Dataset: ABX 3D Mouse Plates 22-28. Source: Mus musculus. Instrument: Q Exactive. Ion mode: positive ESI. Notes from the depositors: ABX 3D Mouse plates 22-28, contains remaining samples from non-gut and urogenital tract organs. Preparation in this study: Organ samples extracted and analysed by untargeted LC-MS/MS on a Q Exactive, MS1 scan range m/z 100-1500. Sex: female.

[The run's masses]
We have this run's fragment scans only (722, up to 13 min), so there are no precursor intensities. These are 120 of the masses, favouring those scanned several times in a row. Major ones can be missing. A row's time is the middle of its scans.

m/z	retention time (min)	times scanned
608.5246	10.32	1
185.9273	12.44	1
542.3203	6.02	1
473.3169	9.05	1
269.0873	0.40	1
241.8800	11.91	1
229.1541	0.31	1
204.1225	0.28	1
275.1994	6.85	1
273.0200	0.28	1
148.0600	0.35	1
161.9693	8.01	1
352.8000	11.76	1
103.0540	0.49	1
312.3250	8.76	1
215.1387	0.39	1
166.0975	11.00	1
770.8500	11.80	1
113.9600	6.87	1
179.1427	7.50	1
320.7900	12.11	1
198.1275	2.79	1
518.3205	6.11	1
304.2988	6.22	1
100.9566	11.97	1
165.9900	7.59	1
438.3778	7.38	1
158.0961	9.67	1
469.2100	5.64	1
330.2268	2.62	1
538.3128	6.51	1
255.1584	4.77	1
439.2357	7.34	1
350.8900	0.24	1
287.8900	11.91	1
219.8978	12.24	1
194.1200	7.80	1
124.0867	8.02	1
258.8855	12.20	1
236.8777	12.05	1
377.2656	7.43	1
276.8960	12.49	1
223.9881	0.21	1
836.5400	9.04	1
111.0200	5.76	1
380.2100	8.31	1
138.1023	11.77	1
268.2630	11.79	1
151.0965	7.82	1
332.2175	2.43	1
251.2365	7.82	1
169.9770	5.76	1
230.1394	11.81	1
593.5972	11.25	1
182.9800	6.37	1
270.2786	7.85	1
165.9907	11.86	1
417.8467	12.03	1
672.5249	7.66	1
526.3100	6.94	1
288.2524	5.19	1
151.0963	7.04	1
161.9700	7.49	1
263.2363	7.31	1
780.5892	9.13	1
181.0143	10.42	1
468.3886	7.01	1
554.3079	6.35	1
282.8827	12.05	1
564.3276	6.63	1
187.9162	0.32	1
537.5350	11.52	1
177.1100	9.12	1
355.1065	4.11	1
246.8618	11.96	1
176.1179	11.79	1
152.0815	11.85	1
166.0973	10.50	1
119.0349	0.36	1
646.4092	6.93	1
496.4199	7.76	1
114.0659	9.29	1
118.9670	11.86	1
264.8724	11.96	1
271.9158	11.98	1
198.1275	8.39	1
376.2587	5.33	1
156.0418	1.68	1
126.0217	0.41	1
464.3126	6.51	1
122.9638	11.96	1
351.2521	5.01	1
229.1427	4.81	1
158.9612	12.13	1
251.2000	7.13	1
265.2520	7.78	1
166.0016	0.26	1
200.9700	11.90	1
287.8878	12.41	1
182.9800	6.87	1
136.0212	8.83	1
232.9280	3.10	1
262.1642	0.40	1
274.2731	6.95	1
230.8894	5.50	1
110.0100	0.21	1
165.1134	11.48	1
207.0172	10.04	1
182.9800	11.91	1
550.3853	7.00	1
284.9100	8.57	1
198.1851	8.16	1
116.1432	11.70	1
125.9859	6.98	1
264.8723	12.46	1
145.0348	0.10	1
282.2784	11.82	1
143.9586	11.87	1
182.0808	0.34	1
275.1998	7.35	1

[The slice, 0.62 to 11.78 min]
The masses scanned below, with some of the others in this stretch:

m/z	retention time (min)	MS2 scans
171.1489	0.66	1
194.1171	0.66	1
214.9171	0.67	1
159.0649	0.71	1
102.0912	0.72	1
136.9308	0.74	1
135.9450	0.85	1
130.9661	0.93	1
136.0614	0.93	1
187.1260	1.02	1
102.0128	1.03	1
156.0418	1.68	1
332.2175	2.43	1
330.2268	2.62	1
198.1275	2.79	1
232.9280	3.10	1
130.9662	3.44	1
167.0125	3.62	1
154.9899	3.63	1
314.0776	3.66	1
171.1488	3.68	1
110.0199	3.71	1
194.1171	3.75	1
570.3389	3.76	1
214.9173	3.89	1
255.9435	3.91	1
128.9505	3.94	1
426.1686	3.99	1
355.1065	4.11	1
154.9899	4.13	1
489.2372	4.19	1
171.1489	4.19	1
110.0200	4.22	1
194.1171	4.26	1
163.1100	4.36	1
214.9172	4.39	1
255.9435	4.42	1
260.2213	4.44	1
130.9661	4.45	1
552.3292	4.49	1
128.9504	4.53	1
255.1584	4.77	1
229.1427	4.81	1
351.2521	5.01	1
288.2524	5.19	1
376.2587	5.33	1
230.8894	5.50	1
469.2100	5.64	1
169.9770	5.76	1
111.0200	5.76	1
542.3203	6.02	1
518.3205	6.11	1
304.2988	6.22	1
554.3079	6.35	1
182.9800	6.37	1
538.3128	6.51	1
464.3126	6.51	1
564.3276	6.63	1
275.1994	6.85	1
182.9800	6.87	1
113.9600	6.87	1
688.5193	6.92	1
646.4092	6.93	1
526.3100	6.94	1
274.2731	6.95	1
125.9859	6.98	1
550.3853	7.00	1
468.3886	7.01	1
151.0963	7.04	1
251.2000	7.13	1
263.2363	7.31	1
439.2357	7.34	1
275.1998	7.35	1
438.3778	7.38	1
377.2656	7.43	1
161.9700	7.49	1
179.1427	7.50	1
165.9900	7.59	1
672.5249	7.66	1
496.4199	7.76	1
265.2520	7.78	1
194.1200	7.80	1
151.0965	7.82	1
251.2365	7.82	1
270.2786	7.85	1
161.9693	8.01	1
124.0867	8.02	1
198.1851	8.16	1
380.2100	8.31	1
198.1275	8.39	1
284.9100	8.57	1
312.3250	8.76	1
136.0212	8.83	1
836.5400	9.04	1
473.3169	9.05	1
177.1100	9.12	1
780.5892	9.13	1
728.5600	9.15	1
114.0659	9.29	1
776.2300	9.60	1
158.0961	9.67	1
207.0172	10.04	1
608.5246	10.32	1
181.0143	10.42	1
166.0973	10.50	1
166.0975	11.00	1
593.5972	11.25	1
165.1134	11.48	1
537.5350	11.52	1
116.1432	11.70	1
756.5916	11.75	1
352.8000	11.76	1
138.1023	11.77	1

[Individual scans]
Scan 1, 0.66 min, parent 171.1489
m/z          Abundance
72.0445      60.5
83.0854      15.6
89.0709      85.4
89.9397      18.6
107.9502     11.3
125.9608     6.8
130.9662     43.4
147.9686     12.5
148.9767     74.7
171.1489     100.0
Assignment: Tentatively 3-Cyclohexyl-1,1-dimethylurea, CN(C)C(=O)NC1CCCCC1 (C9H18N2O, [M+H]+). Estimated probability 0.60.
Fragment ions:
  171.1489: C9H19N2O+ precursor
  89.0709: C3H9N2O+ (C6H10 lost)
  83.0854: C6H11+ (C3H8N2O lost)
  72.0445: C3H6NO+ (C6H13N lost)
Possible structures for C9H18N2O [M+H]+ (probability):
  3-Cyclohexyl-1,1-dimethylurea, CN(C)C(=O)NC1CCCCC1 (0.60)
  something else (0.40)

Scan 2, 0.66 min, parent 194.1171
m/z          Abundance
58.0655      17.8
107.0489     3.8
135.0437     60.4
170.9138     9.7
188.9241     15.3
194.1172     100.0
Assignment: [M]+ of C11H16NO2; a weak lead is (4-carboxyphenyl)methyl-trimethylazanium, C[N+](C)(C)Cc1ccc(C(=O)O)cc1 or something close to it. Estimated probability 0.52. Class: Benzene and substituted derivatives.
Fragment ions:
  194.1172: C11H16NO2+ precursor
  135.0437: C8H7O2+ (C3H9N lost)
  107.0489: C7H7O+ (C4H9NO lost)
  58.0655: C3H8N+ (C8H8O2 lost)
Possible structures for C11H16NO2 [M]+ (probability):
  (4-carboxyphenyl)methyl-trimethylazanium, C[N+](C)(C)Cc1ccc(C(=O)O)cc1 (0.39)
  (3-carboxyphenyl)methyl-trimethylazanium, C[N+](C)(C)Cc1cccc(C(=O)O)c1 (0.03)
  something else (0.58)

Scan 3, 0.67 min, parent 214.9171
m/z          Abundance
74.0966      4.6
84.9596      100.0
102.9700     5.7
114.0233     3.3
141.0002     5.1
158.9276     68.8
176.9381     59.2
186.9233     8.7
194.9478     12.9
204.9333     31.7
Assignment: Reads as inorganic or metal-containing ion. Estimated probability 0.80.

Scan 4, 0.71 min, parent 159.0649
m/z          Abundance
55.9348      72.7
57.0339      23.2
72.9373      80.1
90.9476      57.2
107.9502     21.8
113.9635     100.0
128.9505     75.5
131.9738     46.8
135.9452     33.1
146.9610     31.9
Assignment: Best ion formula, uncertain: C7H11O4+. A better scan would help confirm this. Some main peaks are unassigned, so the spectrum may be mixed.

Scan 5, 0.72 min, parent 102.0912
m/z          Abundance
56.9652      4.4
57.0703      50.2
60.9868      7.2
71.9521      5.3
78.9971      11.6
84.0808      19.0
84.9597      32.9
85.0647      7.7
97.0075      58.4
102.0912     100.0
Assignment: The ion is C5H12NO+.

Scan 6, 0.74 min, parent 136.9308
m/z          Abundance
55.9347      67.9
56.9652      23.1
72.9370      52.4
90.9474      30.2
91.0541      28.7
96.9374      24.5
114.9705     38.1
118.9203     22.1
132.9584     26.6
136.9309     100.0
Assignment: Reads as inorganic or metal-containing ion. Estimated probability 0.65.

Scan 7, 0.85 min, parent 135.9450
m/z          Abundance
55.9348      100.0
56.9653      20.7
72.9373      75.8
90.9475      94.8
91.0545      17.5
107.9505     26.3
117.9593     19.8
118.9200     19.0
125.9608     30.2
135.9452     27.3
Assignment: Reads as inorganic or metal-containing ion. Estimated probability 0.80.

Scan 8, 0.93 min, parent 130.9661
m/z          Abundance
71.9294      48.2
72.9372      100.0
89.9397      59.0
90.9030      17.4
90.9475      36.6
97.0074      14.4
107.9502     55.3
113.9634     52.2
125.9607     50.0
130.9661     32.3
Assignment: Reads as inorganic or metal-containing ion. Estimated probability 0.80.

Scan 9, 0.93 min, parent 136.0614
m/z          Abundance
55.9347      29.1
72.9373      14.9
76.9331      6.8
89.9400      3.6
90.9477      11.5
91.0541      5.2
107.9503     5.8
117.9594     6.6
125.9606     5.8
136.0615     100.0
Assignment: Reads as inorganic or metal-containing ion. Estimated probability 0.80.

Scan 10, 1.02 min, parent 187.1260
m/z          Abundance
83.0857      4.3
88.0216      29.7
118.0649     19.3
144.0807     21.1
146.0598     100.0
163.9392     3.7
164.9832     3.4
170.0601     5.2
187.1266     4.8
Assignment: Best ion formula, uncertain: C9H19N2S+. A better scan would help confirm this. Some main peaks are unassigned, so the spectrum may be mixed.

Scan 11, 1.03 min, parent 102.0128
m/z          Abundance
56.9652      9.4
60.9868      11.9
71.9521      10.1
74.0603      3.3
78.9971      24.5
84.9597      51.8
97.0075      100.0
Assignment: Reads as inorganic or metal-containing ion. Estimated probability 0.80.

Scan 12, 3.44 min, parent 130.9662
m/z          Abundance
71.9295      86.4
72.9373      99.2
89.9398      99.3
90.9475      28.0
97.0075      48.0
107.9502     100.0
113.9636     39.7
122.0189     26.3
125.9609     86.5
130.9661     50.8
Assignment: Reads as iron adduct ion (FeC2H5NO2+). Estimated probability 0.97.

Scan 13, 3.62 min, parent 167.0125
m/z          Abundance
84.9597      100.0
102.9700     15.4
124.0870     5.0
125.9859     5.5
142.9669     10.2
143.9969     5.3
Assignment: Reads as calcium adduct ion (CaC5H7N2O2+). Estimated probability 0.86.

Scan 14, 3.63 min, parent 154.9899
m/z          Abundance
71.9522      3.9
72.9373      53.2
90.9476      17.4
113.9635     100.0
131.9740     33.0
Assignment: Reads as inorganic or metal-containing ion. Estimated probability 0.80.

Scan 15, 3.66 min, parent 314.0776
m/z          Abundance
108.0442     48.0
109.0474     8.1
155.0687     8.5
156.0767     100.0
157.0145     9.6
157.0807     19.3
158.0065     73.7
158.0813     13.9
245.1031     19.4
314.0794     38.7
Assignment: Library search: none. No confident formula. Fragments with one fitting formula: 158.0813 C7H12NO3+, 156.0767 C6H10N3O2+, 108.0442 C6H6NO+.

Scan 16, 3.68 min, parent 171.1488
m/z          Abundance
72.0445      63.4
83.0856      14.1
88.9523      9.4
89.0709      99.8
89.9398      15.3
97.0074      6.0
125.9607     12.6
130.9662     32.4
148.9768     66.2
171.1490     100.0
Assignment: Tentatively 3-Cyclohexyl-1,1-dimethylurea, CN(C)C(=O)NC1CCCCC1 (C9H18N2O, [M+H]+). Estimated probability 0.59.
Fragment ions:
  171.1490: C9H19N2O+ precursor
  89.0709: C3H9N2O+ (C6H10 lost)
  83.0856: C6H11+ (C3H8N2O lost)
  72.0445: C3H6NO+ (C6H13N lost)
Possible structures for C9H18N2O [M+H]+ (probability):
  3-Cyclohexyl-1,1-dimethylurea, CN(C)C(=O)NC1CCCCC1 (0.59)
  something else (0.41)

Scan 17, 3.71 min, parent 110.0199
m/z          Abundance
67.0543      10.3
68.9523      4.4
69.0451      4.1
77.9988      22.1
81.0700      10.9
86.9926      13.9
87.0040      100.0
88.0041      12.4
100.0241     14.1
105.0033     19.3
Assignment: Reads as inorganic or metal-containing ion. Estimated probability 0.91.

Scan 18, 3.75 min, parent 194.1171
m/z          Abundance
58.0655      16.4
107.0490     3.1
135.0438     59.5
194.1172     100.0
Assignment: Tentatively (4-carboxyphenyl)methyl-trimethylazanium, C[N+](C)(C)Cc1ccc(C(=O)O)cc1 (C11H16NO2, [M]+). Estimated probability 0.58.
Fragment ions:
  194.1172: C11H16NO2+ precursor
  135.0438: C8H7O2+ (C3H9N lost)
  107.0490: C7H7O+ (C4H9NO lost)
  58.0655: C3H8N+ (C8H8O2 lost)
Possible structures for C11H16NO2 [M]+ (probability):
  (4-carboxyphenyl)methyl-trimethylazanium, C[N+](C)(C)Cc1ccc(C(=O)O)cc1 (0.58)
  (3-carboxyphenyl)methyl-trimethylazanium, C[N+](C)(C)Cc1cccc(C(=O)O)c1 (0.06)
  something else (0.36)

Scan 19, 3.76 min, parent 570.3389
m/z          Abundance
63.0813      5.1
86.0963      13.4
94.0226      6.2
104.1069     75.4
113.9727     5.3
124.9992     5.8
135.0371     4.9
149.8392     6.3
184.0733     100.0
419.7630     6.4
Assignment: Tentatively the lipid LPC 18:1;O3 (C26H52NO10P, [M+H]+). Estimated probability 0.93.
Fragment ions:
  184.0733: C5H15NO4P+
  124.9992: C2H6O4P+
  104.1069: C5H14NO+
  86.0963: C5H12N+

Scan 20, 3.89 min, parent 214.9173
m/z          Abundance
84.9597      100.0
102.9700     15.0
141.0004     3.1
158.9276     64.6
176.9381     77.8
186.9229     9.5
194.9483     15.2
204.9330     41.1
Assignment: Reads as inorganic or metal-containing ion. Estimated probability 0.80.

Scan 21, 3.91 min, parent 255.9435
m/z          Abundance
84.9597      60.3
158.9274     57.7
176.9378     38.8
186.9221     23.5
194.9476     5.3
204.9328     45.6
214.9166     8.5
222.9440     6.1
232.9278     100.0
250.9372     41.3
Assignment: Reads as inorganic or metal-containing ion. Estimated probability 0.80.

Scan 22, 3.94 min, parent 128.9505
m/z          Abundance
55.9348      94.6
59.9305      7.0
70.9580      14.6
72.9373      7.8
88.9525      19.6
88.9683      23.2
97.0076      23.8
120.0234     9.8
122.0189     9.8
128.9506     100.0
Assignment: Reads as inorganic or metal-containing ion. Estimated probability 0.80.

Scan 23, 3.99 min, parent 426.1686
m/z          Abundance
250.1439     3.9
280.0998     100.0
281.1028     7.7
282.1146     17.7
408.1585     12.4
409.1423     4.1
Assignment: Best ion formula, uncertain: C19H28N3O6S+. Estimated probability 0.58.
Fragment ions:
  409.1423: C19H25N2O6S+ (NH3 lost)
  408.1585: C19H26N3O5S+ (H2O lost)
  282.1146: C14H20NO3S+ (C5H8N2O3 lost)
  280.0998: C14H18NO3S+ (C5H10N2O3 lost)
Possible structures for C19H27N3O6S [M+H]+ (probability):
  NC(CCC(=O)NC(CSCCCc1ccccc1)C(=O)NCC(=O)O)C(=O)O (0.18)
  something else (0.82)

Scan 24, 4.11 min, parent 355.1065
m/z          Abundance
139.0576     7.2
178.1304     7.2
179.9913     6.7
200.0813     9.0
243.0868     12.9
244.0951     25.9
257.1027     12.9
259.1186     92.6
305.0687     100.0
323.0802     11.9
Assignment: C14H19N4O5S+; most likely C14H18N4O5S as [M+H]+. No structure assigned. Estimated probability 0.94.
Fragment ions:
  323.0802: C13H15N4O4S+ (CH4O lost)
  259.1186: C13H15N4O2+ (CH4O3S lost)
  257.1027: C13H13N4O2+
  244.0951: C12H12N4O2+•
  243.0868: C12H11N4O2+
  200.0813: C11H10N3O+ (C3H9NO4S lost)
  139.0576: C8H11S+

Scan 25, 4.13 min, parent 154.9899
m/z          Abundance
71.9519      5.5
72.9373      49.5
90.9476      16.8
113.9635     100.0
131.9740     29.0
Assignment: Reads as inorganic or metal-containing ion. Estimated probability 0.80.

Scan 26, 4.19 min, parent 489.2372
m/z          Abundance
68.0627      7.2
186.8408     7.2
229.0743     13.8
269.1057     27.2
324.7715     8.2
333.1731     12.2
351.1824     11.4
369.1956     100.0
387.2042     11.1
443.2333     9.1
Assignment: Best ion formula, uncertain: C21H37N4O7S+. Another ion of the same compound would help confirm this. Estimated probability 0.61.
Fragment ions:
  369.1956: C17H29N4O3S+ (C4H8O4 lost)
  351.1824: C16H31O6S+ (C5H6N4O lost)
  333.1731: C16H29O5S+ (C5H8N4O2 lost)

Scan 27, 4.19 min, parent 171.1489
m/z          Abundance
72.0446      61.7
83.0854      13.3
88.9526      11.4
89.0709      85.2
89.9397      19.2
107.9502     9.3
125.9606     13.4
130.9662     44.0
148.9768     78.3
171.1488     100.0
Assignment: Tentatively 3-Cyclohexyl-1,1-dimethylurea, CN(C)C(=O)NC1CCCCC1 (C9H18N2O, [M+H]+).

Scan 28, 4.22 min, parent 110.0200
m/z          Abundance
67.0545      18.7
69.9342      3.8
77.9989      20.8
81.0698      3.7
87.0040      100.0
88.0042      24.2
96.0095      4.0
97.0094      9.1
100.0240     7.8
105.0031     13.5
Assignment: Reads as inorganic or metal-containing ion. A better scan would help confirm this. Estimated probability 0.89.

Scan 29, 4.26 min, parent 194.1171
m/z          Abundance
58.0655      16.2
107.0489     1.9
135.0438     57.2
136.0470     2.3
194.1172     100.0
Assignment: Tentatively (4-carboxyphenyl)methyl-trimethylazanium, C[N+](C)(C)Cc1ccc(C(=O)O)cc1 (C11H16NO2, [M]+). Estimated probability 0.58.
Fragment ions:
  194.1172: C11H16NO2+ precursor
  135.0438: C8H7O2+ (C3H9N lost)
  58.0655: C3H8N+ (C8H8O2 lost)
Possible structures for C11H16NO2 [M]+ (probability):
  (4-carboxyphenyl)methyl-trimethylazanium, C[N+](C)(C)Cc1ccc(C(=O)O)cc1 (0.58)
  (3-carboxyphenyl)methyl-trimethylazanium, C[N+](C)(C)Cc1cccc(C(=O)O)c1 (0.06)
  something else (0.36)

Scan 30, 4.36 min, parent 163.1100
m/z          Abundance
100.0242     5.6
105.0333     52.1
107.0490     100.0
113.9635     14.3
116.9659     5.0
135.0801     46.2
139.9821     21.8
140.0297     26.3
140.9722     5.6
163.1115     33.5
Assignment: C11H15O+; most likely C11H14O as [M+H]+. No structure assigned. Estimated probability 0.87.
Fragment ions:
  163.1115: C11H15O+ precursor
  135.0801: C9H11O+ (C2H4 lost)
  107.0490: C7H7O+ (C4H8 lost)
  105.0333: C7H5O+ (C4H10 lost)

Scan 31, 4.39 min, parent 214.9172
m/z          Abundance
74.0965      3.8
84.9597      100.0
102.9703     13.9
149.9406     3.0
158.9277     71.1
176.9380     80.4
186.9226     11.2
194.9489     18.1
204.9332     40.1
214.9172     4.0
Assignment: Reads as inorganic or metal-containing ion. Estimated probability 0.80.

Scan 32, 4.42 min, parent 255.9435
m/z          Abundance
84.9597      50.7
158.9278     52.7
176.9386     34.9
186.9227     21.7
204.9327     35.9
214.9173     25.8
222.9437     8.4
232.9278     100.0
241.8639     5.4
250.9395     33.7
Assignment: Reads as inorganic or metal-containing ion. Estimated probability 0.80.

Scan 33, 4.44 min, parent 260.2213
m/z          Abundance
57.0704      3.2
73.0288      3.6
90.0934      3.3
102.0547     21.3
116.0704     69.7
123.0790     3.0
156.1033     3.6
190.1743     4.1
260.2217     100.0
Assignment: C14H30NO3+; most likely C14H29NO3 as [M+H]+. No structure assigned. Estimated probability 0.88.
Fragment ions:
  260.2217: C14H30NO3+ precursor
  116.0704: C5H10NO2+ (C9H20O lost)
  102.0547: C4H8NO2+ (C10H22O lost)
  73.0288: C3H5O2+ (C11H25NO lost)
  57.0704: C4H9+

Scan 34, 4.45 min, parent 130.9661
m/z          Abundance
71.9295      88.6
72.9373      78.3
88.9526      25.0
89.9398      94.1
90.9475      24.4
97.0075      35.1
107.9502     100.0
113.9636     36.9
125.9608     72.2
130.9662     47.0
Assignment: Reads as inorganic or metal-containing ion. Estimated probability 0.80.

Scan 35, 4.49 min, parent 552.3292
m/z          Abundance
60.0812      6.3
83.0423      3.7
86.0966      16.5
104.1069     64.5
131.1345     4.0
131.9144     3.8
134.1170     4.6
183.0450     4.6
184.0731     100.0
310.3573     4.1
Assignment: Tentatively the lipid LPC 18:2;O2 (C26H50NO9P, [M+H]+). Estimated probability 0.90.
Fragment ions:
  184.0731: C5H15NO4P+
  134.1170: C6H16NO2+
  104.1069: C5H14NO+
  86.0966: C5H12N+
  60.0812: C3H10N+

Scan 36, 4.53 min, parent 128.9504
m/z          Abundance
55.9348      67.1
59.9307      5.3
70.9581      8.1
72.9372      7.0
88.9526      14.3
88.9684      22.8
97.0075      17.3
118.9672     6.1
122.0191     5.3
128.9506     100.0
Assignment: Reads as inorganic or metal-containing ion. Estimated probability 0.80.

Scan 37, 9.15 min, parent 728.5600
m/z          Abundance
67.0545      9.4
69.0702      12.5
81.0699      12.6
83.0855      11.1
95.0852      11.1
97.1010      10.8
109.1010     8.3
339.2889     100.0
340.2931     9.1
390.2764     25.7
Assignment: Level 3: C41H78NO7P | [M+H]+ | PE O-36:3 or isomer. (ether phosphatidylethanolamine).
Fragment ions:
  390.2764: C20H41NO4P+
  339.2889: C21H39O3+
  109.1010: C8H13+
  97.1010: C7H13+
  95.0852: C7H11+
  83.0855: C6H11+
  81.0699: C6H9+

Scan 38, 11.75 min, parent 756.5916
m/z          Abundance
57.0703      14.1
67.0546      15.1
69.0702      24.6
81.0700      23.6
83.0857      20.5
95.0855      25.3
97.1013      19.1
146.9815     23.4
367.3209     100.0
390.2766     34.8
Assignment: C43H83NO7P+; most likely C43H82NO7P as [M+H]+. No structure assigned. Estimated probability 0.96. Class: Glycerophospholipids.
Fragment ions:
  390.2766: C20H41NO4P+
  367.3209: C23H43O3+
  97.1013: C7H13+
  95.0855: C7H11+
  83.0857: C6H11+
  81.0700: C6H9+
  69.0702: C5H9+
  67.0546: C5H7+
  57.0703: C4H9+

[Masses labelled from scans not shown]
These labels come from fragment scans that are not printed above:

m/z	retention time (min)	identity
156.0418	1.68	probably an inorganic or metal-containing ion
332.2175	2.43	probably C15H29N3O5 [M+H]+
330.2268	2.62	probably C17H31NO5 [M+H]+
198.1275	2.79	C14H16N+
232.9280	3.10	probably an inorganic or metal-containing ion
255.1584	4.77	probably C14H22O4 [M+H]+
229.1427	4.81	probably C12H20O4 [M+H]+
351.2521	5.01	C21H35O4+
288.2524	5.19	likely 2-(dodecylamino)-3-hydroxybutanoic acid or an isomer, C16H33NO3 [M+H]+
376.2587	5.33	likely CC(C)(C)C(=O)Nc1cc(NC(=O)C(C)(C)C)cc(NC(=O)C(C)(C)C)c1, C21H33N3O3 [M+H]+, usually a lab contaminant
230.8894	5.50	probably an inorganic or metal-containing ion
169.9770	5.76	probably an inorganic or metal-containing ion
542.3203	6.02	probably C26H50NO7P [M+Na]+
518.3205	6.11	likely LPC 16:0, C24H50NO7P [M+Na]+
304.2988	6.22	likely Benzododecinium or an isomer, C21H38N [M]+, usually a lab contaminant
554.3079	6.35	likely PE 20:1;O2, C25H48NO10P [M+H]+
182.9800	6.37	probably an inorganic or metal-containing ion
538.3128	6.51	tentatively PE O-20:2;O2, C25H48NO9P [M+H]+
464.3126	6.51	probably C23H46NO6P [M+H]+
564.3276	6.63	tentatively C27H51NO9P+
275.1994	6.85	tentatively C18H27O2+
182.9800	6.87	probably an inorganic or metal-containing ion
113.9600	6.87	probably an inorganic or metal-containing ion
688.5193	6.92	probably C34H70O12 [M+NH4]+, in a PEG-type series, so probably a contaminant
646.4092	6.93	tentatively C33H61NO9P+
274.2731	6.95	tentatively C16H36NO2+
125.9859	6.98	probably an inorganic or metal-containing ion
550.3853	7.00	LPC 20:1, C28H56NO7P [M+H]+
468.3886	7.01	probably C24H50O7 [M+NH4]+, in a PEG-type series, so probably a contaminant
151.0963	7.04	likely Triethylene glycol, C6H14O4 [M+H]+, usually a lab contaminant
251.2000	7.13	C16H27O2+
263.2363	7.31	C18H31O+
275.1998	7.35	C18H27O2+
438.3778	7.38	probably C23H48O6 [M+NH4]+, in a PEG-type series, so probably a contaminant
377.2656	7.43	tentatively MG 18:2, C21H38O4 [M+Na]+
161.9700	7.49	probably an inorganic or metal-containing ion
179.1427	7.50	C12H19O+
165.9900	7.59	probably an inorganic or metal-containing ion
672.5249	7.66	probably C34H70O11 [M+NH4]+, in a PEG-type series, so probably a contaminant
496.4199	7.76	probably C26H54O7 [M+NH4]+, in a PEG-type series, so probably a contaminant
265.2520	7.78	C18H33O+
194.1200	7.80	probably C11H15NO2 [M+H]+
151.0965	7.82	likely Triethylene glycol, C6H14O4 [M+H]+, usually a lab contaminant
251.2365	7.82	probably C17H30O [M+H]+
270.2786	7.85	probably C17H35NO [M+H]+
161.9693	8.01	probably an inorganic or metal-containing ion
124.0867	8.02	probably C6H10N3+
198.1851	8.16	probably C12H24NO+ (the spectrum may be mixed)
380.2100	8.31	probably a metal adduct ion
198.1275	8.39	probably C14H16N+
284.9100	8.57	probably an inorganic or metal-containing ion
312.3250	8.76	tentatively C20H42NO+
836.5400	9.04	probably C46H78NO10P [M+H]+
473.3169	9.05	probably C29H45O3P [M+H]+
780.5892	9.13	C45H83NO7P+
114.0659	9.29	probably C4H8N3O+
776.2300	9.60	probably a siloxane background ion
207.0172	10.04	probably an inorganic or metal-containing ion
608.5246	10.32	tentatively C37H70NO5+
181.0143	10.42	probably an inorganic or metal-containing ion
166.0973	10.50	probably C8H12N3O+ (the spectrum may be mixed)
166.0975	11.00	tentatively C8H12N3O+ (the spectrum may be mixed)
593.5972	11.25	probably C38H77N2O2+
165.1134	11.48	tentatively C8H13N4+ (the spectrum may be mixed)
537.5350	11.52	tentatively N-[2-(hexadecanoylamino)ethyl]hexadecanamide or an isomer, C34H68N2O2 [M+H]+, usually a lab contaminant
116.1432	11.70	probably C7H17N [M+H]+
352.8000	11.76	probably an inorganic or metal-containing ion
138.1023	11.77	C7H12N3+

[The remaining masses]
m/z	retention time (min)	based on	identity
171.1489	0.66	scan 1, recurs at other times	tentatively 3-Cyclohexyl-1,1-dimethylurea, C9H18N2O [M+H]+ (perhaps background, or a peak's tail)
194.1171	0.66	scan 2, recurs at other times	tentatively (4-carboxyphenyl)methyl-trimethylazanium or an isomer, C11H16NO2 [M]+, usually a lab contaminant (perhaps background, or a peak's tail)
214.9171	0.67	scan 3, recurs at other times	probably an inorganic or metal-containing ion (perhaps background, or a peak's tail)
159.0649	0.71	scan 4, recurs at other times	tentatively C7H11O4+ (the spectrum may be mixed) (perhaps background, or a peak's tail)
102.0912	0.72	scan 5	probably C5H12NO+
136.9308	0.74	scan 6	probably an inorganic or metal-containing ion
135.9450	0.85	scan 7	probably an inorganic or metal-containing ion
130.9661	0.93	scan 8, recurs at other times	probably an inorganic or metal-containing ion (perhaps background, or a peak's tail)
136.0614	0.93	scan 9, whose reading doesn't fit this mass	unknown
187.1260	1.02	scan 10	tentatively C9H19N2S+ (the spectrum may be mixed)
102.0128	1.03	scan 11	probably an inorganic or metal-containing ion
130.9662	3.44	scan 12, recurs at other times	probably an iron adduct ion (perhaps background, or a peak's tail)
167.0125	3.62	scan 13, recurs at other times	probably a calcium adduct ion (perhaps background, or a peak's tail)
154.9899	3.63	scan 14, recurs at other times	probably an inorganic or metal-containing ion (perhaps background, or a peak's tail)
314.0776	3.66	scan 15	unknown
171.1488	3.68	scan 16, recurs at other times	tentatively 3-Cyclohexyl-1,1-dimethylurea, C9H18N2O [M+H]+ (perhaps background, or a peak's tail)
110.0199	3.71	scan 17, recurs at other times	probably an inorganic or metal-containing ion (perhaps background, or a peak's tail)
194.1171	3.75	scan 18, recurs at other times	tentatively (4-carboxyphenyl)methyl-trimethylazanium, C11H16NO2 [M]+, usually a lab contaminant (perhaps background, or a peak's tail)
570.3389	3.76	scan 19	tentatively LPC 18:1;O3, C26H52NO10P [M+H]+
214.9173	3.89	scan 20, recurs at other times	probably an inorganic or metal-containing ion (perhaps background, or a peak's tail)
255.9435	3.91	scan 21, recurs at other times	probably an inorganic or metal-containing ion (perhaps background, or a peak's tail)
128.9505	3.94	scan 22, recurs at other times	probably an inorganic or metal-containing ion (perhaps background, or a peak's tail)
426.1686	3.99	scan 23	tentatively C19H28N3O6S+
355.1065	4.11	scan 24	probably C14H18N4O5S [M+H]+
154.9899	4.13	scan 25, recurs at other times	probably an inorganic or metal-containing ion (perhaps background, or a peak's tail)
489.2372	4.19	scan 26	tentatively C21H37N4O7S+
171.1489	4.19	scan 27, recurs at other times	tentatively 3-Cyclohexyl-1,1-dimethylurea, C9H18N2O [M+H]+ (perhaps background, or a peak's tail)
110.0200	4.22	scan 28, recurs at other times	probably an inorganic or metal-containing ion (perhaps background, or a peak's tail)
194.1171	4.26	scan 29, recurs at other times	tentatively (4-carboxyphenyl)methyl-trimethylazanium, C11H16NO2 [M]+, usually a lab contaminant (perhaps background, or a peak's tail)
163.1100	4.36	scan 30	probably C11H14O [M+H]+
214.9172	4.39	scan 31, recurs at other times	probably an inorganic or metal-containing ion (perhaps background, or a peak's tail)
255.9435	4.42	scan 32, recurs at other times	probably an inorganic or metal-containing ion (perhaps background, or a peak's tail)
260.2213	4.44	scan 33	probably C14H29NO3 [M+H]+
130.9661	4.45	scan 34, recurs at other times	probably an inorganic or metal-containing ion (perhaps background, or a peak's tail)
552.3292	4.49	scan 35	tentatively LPC 18:2;O2, C26H50NO9P [M+H]+
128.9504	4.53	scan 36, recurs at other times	probably an inorganic or metal-containing ion (perhaps background, or a peak's tail)
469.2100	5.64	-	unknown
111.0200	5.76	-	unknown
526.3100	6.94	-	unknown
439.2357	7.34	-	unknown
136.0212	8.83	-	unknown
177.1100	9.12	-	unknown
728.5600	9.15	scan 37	tentatively PE O-36:3 or an isomer, C41H78NO7P [M+H]+
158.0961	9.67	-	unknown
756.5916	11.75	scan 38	probably C43H82NO7P [M+H]+